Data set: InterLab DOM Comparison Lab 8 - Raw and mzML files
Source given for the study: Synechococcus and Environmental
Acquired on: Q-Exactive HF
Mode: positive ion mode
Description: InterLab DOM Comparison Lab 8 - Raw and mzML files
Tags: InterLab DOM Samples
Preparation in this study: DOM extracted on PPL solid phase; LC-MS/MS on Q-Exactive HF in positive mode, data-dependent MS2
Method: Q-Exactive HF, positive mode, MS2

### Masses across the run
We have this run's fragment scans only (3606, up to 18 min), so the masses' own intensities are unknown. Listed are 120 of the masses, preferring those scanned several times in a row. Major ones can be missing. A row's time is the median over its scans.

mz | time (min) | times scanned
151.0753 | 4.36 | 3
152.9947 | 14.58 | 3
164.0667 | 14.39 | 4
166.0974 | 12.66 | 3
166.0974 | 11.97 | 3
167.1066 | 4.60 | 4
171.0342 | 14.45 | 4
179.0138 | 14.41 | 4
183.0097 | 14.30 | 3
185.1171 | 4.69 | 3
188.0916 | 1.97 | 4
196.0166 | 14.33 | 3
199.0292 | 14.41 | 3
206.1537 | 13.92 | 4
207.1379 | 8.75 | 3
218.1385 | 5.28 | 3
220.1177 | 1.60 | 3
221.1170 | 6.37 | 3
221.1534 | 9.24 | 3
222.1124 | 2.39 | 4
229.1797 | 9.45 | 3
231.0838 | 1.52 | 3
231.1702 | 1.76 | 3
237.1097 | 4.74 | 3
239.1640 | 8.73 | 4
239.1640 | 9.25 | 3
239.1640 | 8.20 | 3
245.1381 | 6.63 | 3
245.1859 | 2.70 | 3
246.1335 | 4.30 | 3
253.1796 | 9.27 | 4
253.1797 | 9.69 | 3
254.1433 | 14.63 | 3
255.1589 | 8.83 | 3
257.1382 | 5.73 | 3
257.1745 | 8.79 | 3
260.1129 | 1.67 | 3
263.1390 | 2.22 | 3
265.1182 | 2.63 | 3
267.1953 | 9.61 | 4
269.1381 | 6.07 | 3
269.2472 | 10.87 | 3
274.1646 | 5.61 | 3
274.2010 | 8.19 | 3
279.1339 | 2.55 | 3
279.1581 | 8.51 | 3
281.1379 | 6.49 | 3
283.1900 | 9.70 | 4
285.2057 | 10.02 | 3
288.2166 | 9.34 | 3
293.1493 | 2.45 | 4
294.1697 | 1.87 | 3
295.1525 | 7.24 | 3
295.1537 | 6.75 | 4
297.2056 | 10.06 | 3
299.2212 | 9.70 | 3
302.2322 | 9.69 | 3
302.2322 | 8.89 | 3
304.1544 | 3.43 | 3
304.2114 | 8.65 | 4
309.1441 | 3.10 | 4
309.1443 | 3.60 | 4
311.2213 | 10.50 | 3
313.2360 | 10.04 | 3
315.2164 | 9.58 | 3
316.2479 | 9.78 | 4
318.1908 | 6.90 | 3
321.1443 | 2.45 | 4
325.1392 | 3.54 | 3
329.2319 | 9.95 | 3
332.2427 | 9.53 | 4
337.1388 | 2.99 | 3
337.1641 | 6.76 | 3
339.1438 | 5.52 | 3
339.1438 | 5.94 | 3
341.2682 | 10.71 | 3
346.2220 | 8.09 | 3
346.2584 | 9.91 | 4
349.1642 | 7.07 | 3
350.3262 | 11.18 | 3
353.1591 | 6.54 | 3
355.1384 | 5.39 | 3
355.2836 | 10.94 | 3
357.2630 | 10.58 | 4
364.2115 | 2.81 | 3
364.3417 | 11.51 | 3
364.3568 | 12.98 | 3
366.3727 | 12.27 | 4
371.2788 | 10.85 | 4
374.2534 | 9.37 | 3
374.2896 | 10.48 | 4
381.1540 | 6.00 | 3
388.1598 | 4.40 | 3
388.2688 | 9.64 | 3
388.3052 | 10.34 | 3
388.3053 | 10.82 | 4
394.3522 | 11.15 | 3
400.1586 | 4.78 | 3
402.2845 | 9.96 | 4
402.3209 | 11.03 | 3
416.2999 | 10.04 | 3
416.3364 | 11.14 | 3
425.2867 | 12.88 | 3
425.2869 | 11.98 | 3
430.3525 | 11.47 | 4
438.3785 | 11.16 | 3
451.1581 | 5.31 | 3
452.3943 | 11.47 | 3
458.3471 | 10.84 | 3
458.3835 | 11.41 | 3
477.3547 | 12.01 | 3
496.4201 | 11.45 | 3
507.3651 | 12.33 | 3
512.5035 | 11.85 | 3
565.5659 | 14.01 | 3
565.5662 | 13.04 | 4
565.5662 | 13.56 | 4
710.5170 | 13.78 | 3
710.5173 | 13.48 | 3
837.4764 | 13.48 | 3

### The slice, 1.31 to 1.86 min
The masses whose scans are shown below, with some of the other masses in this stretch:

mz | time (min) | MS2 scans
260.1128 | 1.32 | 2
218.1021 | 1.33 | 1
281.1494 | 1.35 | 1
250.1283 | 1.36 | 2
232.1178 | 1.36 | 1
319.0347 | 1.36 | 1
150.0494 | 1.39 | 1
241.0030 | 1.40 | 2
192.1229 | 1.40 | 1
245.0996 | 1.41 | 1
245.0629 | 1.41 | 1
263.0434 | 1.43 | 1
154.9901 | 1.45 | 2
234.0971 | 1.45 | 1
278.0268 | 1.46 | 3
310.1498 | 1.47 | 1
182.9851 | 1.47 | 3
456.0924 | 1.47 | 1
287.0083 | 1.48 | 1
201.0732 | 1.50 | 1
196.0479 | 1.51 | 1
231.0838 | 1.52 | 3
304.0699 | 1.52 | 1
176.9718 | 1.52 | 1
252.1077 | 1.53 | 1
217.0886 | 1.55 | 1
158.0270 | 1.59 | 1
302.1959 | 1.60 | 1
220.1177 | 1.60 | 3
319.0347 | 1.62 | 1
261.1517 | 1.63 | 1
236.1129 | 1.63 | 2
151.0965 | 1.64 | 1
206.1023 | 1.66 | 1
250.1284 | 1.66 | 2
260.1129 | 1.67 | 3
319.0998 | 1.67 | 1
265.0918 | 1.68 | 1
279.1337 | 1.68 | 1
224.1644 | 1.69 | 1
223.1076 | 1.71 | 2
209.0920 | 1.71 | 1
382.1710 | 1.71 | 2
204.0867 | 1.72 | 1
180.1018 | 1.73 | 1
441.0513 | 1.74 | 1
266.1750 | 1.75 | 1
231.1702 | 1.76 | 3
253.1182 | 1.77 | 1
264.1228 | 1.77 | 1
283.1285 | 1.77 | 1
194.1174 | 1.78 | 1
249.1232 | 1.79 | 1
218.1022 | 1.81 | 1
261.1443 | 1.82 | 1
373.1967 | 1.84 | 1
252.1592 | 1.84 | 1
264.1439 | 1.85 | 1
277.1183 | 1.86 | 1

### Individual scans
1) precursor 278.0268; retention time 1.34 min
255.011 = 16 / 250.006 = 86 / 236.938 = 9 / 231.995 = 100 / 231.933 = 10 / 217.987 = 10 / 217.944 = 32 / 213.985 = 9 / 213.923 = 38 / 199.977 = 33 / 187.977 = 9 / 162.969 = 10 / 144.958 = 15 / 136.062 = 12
Reads as inorganic or metal-containing ion. Estimated probability 0.80.

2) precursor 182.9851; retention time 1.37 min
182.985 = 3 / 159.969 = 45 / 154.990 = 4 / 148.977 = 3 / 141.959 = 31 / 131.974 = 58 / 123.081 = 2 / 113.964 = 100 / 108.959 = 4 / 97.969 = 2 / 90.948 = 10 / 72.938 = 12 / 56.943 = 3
Reads as inorganic or metal-containing ion. Estimated probability 0.80.

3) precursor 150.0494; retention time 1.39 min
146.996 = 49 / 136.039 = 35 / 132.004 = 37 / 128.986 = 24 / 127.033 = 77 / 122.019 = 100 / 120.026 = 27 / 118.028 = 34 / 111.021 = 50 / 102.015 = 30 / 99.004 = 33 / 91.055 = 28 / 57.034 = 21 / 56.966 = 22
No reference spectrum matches. No confident formula. Mass differences fit C2H4 to 122.019. By mass alone: 91.055 C7H7+.

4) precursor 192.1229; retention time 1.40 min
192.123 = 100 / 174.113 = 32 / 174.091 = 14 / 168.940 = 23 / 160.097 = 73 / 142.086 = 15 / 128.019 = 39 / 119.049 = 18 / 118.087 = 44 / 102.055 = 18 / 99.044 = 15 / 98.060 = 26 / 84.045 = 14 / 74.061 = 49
Likely formula C8H17NO4 ([M+H]+, ion C8H18NO4+). Estimated probability 0.86.
Peaks: 192.123 precursor | 174.113 C8H16NO3+ | 160.097 C7H14NO3+ | 142.086 C7H12NO2+ | 118.087 C5H12NO2+ | 102.055 C4H8NO2+ | 99.044 C5H7O2+ | 98.060 C5H8NO+ | 84.045 C4H6NO+ | 74.061 C3H8NO+

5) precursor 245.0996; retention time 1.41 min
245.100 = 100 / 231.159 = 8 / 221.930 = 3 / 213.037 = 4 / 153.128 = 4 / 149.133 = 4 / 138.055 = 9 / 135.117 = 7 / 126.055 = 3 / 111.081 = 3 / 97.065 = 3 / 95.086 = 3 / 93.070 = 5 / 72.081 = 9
Ion formula probably C9H18NaO6+. The call may need more than this one scan.

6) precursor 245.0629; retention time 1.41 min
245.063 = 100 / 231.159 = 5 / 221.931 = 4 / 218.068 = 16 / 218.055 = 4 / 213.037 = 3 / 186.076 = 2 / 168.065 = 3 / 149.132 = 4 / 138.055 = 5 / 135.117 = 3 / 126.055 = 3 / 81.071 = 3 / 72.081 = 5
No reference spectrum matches. No confident formula. Mass differences fit CH4O to 213.037. By mass alone: 138.055 C7H8NO2+, 126.055 C6H8NO2+, 81.071 C6H9+.

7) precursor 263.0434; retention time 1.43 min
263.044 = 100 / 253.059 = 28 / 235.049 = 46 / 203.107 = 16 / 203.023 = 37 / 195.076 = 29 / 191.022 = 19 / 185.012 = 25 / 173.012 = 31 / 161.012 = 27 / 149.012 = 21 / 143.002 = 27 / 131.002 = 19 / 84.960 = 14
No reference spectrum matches. No confident formula. Mass differences fit CO to 235.049, C2H4O2 to 203.023, C5H8O4 to 131.002.

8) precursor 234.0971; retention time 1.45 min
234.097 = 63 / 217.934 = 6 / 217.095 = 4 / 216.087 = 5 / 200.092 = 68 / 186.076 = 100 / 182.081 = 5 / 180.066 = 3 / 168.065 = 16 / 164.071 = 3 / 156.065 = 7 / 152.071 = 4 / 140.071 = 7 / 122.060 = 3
Likely formula C9H15NO6 ([M+H]+, ion C9H16NO6+). Estimated probability 0.75.
Peaks: 234.097 precursor | 216.087 C9H14NO5+ | 186.076 C8H12NO4+ | 168.065 C8H10NO3+ | 156.065 C7H10NO3+ | 152.071 C8H10NO2+ | 140.071 C7H10NO2+

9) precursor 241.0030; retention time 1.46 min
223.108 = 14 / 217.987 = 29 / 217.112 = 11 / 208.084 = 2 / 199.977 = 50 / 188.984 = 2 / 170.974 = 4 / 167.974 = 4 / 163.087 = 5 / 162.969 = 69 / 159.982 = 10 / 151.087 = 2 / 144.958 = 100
Reads as inorganic or metal-containing ion. Estimated probability 0.80.

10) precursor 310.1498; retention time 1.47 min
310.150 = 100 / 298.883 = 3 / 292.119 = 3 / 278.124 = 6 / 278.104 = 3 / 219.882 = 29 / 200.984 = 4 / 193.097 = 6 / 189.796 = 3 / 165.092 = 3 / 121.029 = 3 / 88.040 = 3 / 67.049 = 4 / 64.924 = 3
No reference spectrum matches. No confident formula. Mass differences fit CH4O to 278.124. By mass alone: 88.040 C3H6NO2+.

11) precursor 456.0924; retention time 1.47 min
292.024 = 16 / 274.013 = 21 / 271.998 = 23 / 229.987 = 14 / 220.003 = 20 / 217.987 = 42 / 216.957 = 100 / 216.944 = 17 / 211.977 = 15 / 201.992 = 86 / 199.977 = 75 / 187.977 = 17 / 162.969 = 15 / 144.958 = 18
Probably not a sample metabolite as such: iron adduct ion, FeC15H28O12+. Estimated probability 0.66.

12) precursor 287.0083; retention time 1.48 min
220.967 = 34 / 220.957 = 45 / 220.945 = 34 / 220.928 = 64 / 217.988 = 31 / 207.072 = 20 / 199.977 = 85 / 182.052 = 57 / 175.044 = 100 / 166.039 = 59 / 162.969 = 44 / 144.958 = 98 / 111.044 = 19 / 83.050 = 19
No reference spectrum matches. No confident formula. By mass alone: 111.044 C6H7O2+.

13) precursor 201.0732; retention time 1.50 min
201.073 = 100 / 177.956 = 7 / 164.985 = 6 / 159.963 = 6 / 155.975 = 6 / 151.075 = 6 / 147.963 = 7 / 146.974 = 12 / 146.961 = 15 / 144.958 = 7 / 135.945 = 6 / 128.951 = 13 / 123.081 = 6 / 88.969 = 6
Reads as inorganic or metal-containing ion. This scan alone may not settle the call. Estimated probability 0.78.

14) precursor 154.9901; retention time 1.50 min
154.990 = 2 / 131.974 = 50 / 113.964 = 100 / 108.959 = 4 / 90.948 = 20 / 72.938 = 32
Reads as inorganic or metal-containing ion. Estimated probability 0.80.

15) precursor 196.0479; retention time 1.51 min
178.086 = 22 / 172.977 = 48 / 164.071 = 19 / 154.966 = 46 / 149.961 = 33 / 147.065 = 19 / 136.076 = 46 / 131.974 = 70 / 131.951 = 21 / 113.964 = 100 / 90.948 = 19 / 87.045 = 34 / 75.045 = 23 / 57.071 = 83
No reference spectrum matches. No confident formula. By mass alone: 87.045 C4H7O2+, 75.045 C3H7O2+.

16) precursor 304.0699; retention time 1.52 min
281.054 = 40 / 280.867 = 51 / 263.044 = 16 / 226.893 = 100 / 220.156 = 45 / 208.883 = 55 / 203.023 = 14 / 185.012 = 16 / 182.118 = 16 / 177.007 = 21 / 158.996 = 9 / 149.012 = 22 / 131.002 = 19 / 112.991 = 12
Reads as metal adduct ion. Estimated probability 0.51.

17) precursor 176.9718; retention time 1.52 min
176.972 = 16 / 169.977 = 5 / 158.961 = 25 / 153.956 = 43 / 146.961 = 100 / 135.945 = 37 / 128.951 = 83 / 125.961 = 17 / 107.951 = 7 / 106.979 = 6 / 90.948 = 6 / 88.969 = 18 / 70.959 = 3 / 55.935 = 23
Reads as inorganic or metal-containing ion. Estimated probability 0.80.

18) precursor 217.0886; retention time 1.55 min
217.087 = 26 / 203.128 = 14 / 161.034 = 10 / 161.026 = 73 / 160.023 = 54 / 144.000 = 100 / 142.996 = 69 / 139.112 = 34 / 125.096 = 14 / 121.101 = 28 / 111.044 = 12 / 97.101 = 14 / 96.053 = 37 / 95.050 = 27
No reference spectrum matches. No confident formula. Mass differences fit C4H8 to 161.026. By mass alone: 139.112 C9H15O+, 125.096 C8H13O+, 121.101 C9H13+, 111.044 C6H7O2+, 97.101 C7H13+, 95.050 C6H7O+.

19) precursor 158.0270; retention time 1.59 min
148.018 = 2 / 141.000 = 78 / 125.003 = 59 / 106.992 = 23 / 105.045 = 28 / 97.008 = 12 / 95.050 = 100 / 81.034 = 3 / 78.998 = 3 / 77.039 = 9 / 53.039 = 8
The ion is C6H8NO2S+. Estimated probability 1.00.
Peaks: 141.000 C6H5O2S+ | 95.050 C6H7O+ | 77.039 C6H5+ | 53.039 C4H5+

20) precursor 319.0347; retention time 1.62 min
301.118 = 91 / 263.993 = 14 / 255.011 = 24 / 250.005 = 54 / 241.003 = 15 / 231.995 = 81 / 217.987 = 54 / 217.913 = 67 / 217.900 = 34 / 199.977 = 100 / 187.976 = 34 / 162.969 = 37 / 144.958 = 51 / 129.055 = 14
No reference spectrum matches. No confident formula. By mass alone: 129.055 C6H9O3+.

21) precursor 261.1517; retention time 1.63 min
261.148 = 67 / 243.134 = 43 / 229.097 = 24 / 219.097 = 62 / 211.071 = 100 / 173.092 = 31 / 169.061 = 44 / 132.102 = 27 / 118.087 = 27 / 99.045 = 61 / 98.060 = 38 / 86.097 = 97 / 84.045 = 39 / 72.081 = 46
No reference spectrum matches. No confident formula. By mass alone: 132.102 C6H14NO2+, 118.087 C5H12NO2+, 99.045 C5H7O2+.

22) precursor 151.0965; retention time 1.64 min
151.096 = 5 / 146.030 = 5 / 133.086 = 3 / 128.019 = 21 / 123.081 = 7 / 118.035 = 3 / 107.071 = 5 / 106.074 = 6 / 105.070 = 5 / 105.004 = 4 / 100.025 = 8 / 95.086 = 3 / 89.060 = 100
Likely Triethylene glycol, OCCOCCOCCO (C6H14O4, [M+H]+). Estimated probability 0.80.
Candidates for C6H14O4 [M+H]+, with the chance of each: 0.80 Triethylene glycol, OCCOCCOCCO | 0.20 something else
Peaks: 151.096 precursor | 107.071 C4H11O3+ | 89.060 C4H9O2+

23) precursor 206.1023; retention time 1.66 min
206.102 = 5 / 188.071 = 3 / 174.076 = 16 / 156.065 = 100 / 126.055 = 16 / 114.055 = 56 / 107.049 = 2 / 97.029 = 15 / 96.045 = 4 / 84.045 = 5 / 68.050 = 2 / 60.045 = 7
The ion is C8H16NO5+. Estimated probability 1.00. Likely class: Organooxygen compounds.
Peaks: 206.102 precursor | 174.076 C7H12NO4+ | 156.065 C7H10NO3+ | 126.055 C6H8NO2+ | 114.055 C5H8NO2+ | 97.029 C5H5O2+ | 96.045 C5H6NO+ | 84.045 C4H6NO+ | 60.045 C2H6NO+

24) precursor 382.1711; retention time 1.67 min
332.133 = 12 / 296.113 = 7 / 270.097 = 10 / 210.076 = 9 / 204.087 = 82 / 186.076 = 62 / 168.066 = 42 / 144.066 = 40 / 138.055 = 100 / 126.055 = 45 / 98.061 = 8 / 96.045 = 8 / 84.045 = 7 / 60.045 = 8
Likely formula C15H27NO10 ([M+H]+, ion C15H28NO10+). Estimated probability 0.99.
Peaks: 296.113 C14H18NO6+ | 270.097 C12H16NO6+ | 210.076 C10H12NO4+ | 204.087 C8H14NO5+ | 186.076 C8H12NO4+ | 168.066 C8H10NO3+ | 144.066 C6H10NO3+ | 138.055 C7H8NO2+ | 126.055 C6H8NO2+ | 98.061 C5H8NO+ | 96.045 C5H6NO+ | 84.045 C4H6NO+ | 60.045 C2H6NO+

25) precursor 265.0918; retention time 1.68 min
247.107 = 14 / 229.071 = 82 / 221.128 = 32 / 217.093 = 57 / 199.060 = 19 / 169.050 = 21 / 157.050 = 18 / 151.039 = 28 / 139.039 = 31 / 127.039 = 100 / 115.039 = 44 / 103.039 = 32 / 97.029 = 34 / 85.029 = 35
The ion is C10H17O8+. Estimated probability 1.00.
Peaks: 229.071 C10H13O6+ | 199.060 C9H11O5+ | 169.050 C8H9O4+ | 157.050 C7H9O4+ | 151.039 C8H7O3+ | 139.039 C7H7O3+ | 127.039 C6H7O3+ | 115.039 C5H7O3+ | 103.039 C4H7O3+ | 97.029 C5H5O2+ | 85.029 C4H5O2+

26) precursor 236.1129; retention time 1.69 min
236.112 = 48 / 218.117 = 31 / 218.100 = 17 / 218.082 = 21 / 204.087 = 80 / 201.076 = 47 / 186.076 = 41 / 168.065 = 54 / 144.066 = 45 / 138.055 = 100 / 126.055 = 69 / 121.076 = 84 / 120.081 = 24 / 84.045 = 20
Likely formula C9H17NO6 ([M+H]+, ion C9H18NO6+). Estimated probability 0.87.
Peaks: 236.112 precursor | 204.087 C8H14NO5+ | 201.076 C9H13O5+ | 186.076 C8H12NO4+ | 168.065 C8H10NO3+ | 144.066 C6H10NO3+ | 138.055 C7H8NO2+ | 126.055 C6H8NO2+ | 120.081 C8H10N+ | 84.045 C4H6NO+

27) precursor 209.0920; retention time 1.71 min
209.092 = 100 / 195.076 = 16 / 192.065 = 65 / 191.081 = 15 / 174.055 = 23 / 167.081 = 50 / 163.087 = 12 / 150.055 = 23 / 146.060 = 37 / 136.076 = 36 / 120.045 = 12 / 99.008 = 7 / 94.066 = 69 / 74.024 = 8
Formula C10H12N2O3, ion [M+H]+. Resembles Kynurenine (Nc1ccccc1C(=O)CC(N)C(=O)O) but not peak for peak; possibly an isomer.
Peaks: 209.092 precursor | 192.065 C10H10NO3+ | 174.055 C10H8NO2+ | 163.087 C9H11N2O+ | 150.055 C8H8NO2+ | 146.060 C9H8NO+ | 136.076 C8H10NO+ | 120.045 C7H6NO+ | 99.008 C4H3O3+ | 94.066 C6H8N+ | 74.024 C2H4NO2+

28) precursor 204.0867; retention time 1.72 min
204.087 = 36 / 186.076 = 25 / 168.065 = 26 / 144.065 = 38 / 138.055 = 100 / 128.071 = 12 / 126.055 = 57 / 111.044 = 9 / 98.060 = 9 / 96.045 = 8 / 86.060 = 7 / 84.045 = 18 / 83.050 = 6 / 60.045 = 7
[M+H-H2O]+ of C8H15NO6; probably N-acetylglucosamine, CC(=O)NC1C(O)OC(CO)C(O)C1O or a near isomer. Estimated probability 0.73.
Candidates for C8H15NO6 [M+H-H2O]+, with the chance of each: 0.14 N-acetylglucosamine, CC(=O)NC1C(O)OC(CO)C(O)C1O | 0.05 N-Acetyl-D-Mannosamine, CC(=O)NC(C=O)C(O)C(O)C(O)CO | 0.04 CC(=O)NC1C(O)C(O)OC(CO)C1O | 0.77 something else
Peaks: 204.087 precursor | 186.076 C8H12NO4+ | 168.065 C8H10NO3+ | 144.065 C6H10NO3+ | 138.055 C7H8NO2+ | 128.071 C6H10NO2+ | 126.055 C6H8NO2+ | 111.044 C6H7O2+ | 98.060 C5H8NO+ | 96.045 C5H6NO+ | 86.060 C4H8NO+ | 84.045 C4H6NO+ | 83.050 C5H7O+ | 60.045 C2H6NO+

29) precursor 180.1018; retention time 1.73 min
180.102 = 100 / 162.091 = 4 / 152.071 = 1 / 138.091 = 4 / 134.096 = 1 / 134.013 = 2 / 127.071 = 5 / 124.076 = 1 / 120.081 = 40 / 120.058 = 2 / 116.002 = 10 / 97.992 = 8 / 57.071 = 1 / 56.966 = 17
Likely formula C10H13NO2 ([M+H]+, ion C10H14NO2+). Estimated probability 0.95.
Peaks: 180.102 precursor | 162.091 C10H12NO+ | 138.091 C8H12NO+ | 120.081 C8H10N+

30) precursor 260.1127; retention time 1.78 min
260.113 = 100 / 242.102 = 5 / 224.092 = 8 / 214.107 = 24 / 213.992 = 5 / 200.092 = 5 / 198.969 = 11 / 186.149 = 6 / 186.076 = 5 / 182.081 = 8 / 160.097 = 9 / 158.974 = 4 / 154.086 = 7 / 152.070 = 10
Likely formula C11H17NO6 ([M+H]+, ion C11H18NO6+). Estimated probability 0.94. Likely class: Carboxylic acids and derivatives.
Candidates for C11H17NO6 [M+H]+, with the chance of each: 0.11 O=C(O)CCCC(C(=O)O)N1CCCC1C(=O)O | 0.89 something else
Peaks: 260.113 precursor | 242.102 C11H16NO5+ | 224.092 C11H14NO4+ | 214.107 C10H16NO4+ | 200.092 C9H14NO4+ | 186.076 C8H12NO4+ | 182.081 C9H12NO3+ | 160.097 C7H14NO3+ | 154.086 C8H12NO2+ | 152.070 C8H10NO2+

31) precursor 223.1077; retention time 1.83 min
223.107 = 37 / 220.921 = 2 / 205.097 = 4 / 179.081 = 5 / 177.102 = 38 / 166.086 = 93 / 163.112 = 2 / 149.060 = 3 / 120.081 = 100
[M+H]+ of Glycyl-L-phenylalanine (C11H14N2O3); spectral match. NCC(=O)NC(Cc1ccccc1)C(=O)O.
Peaks: 223.107 precursor | 205.097 C11H13N2O2+ | 177.102 C10H13N2O+ | 166.086 C9H12NO2+ | 149.060 C9H9O2+ | 120.081 C8H10N+ phenylalanine immonium

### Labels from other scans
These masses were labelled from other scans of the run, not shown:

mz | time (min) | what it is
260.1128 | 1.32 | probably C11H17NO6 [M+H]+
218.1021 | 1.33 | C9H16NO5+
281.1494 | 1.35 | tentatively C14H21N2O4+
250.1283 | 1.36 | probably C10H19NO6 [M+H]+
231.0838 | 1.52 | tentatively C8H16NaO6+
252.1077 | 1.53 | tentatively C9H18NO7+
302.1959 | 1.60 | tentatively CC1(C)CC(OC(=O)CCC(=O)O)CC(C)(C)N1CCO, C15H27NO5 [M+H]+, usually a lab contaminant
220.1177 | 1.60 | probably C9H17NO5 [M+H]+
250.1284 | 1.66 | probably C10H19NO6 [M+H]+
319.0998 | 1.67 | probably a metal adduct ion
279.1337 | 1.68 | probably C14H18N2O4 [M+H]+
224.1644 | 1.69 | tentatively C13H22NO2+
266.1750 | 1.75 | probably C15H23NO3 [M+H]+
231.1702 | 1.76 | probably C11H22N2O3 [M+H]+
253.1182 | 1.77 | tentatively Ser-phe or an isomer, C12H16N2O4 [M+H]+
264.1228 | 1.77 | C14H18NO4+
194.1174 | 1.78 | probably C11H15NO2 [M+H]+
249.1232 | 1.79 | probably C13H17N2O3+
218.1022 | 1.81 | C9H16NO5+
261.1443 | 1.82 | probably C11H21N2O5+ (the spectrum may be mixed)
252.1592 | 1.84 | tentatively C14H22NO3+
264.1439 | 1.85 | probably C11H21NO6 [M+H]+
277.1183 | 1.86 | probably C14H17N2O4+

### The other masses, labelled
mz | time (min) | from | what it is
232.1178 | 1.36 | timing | probably [M+H-H2O]+ of the molecule that gives 250.1283 (C10H19NO6)
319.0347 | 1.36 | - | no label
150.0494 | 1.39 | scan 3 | no label
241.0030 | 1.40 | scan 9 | probably an inorganic or metal-containing ion
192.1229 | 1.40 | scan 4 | probably C8H17NO4 [M+H]+
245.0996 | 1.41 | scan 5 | tentatively C9H18NaO6+
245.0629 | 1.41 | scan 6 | no label
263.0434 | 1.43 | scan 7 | no label
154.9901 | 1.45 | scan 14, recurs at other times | probably an inorganic or metal-containing ion (perhaps background, or a peak's tail)
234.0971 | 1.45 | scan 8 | probably C9H15NO6 [M+H]+
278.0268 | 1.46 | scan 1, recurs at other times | probably an inorganic or metal-containing ion (perhaps background, or a peak's tail)
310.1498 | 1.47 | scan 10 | no label
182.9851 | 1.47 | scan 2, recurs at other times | probably an inorganic or metal-containing ion (perhaps background, or a peak's tail)
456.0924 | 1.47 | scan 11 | probably an iron adduct ion
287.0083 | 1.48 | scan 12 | no label
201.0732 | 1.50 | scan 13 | probably an inorganic or metal-containing ion
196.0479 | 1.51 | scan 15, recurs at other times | no label (perhaps background, or a peak's tail)
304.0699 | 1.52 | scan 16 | probably a metal adduct ion
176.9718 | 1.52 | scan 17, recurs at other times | probably an inorganic or metal-containing ion (perhaps background, or a peak's tail)
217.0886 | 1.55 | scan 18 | no label
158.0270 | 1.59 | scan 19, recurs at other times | C6H8NO2S+ (perhaps background, or a peak's tail)
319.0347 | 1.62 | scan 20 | no label
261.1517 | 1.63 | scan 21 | no label
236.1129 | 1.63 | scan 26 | probably C9H17NO6 [M+H]+
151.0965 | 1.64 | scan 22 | likely Triethylene glycol, C6H14O4 [M+H]+, usually a lab contaminant
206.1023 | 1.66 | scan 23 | C8H16NO5+
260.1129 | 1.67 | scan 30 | probably C11H17NO6 [M+H]+
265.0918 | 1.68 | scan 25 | C10H17O8+
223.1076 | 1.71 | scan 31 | putatively Glycyl-L-phenylalanine, C11H14N2O3 [M+H]+
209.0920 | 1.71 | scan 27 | tentatively Kynurenine or an isomer, C10H12N2O3 [M+H]+
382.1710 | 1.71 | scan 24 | probably C15H27NO10 [M+H]+
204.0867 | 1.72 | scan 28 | likely N-acetylglucosamine or an isomer, C8H15NO6 [M+H-H2O]+
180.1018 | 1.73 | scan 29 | probably C10H13NO2 [M+H]+
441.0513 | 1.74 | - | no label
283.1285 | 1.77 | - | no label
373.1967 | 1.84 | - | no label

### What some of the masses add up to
- At 1.36 min, 2 masses probably come from one molecule, C10H19NO6: 250.1283 [M+H]+ and 232.1178 [M+H-H2O]+.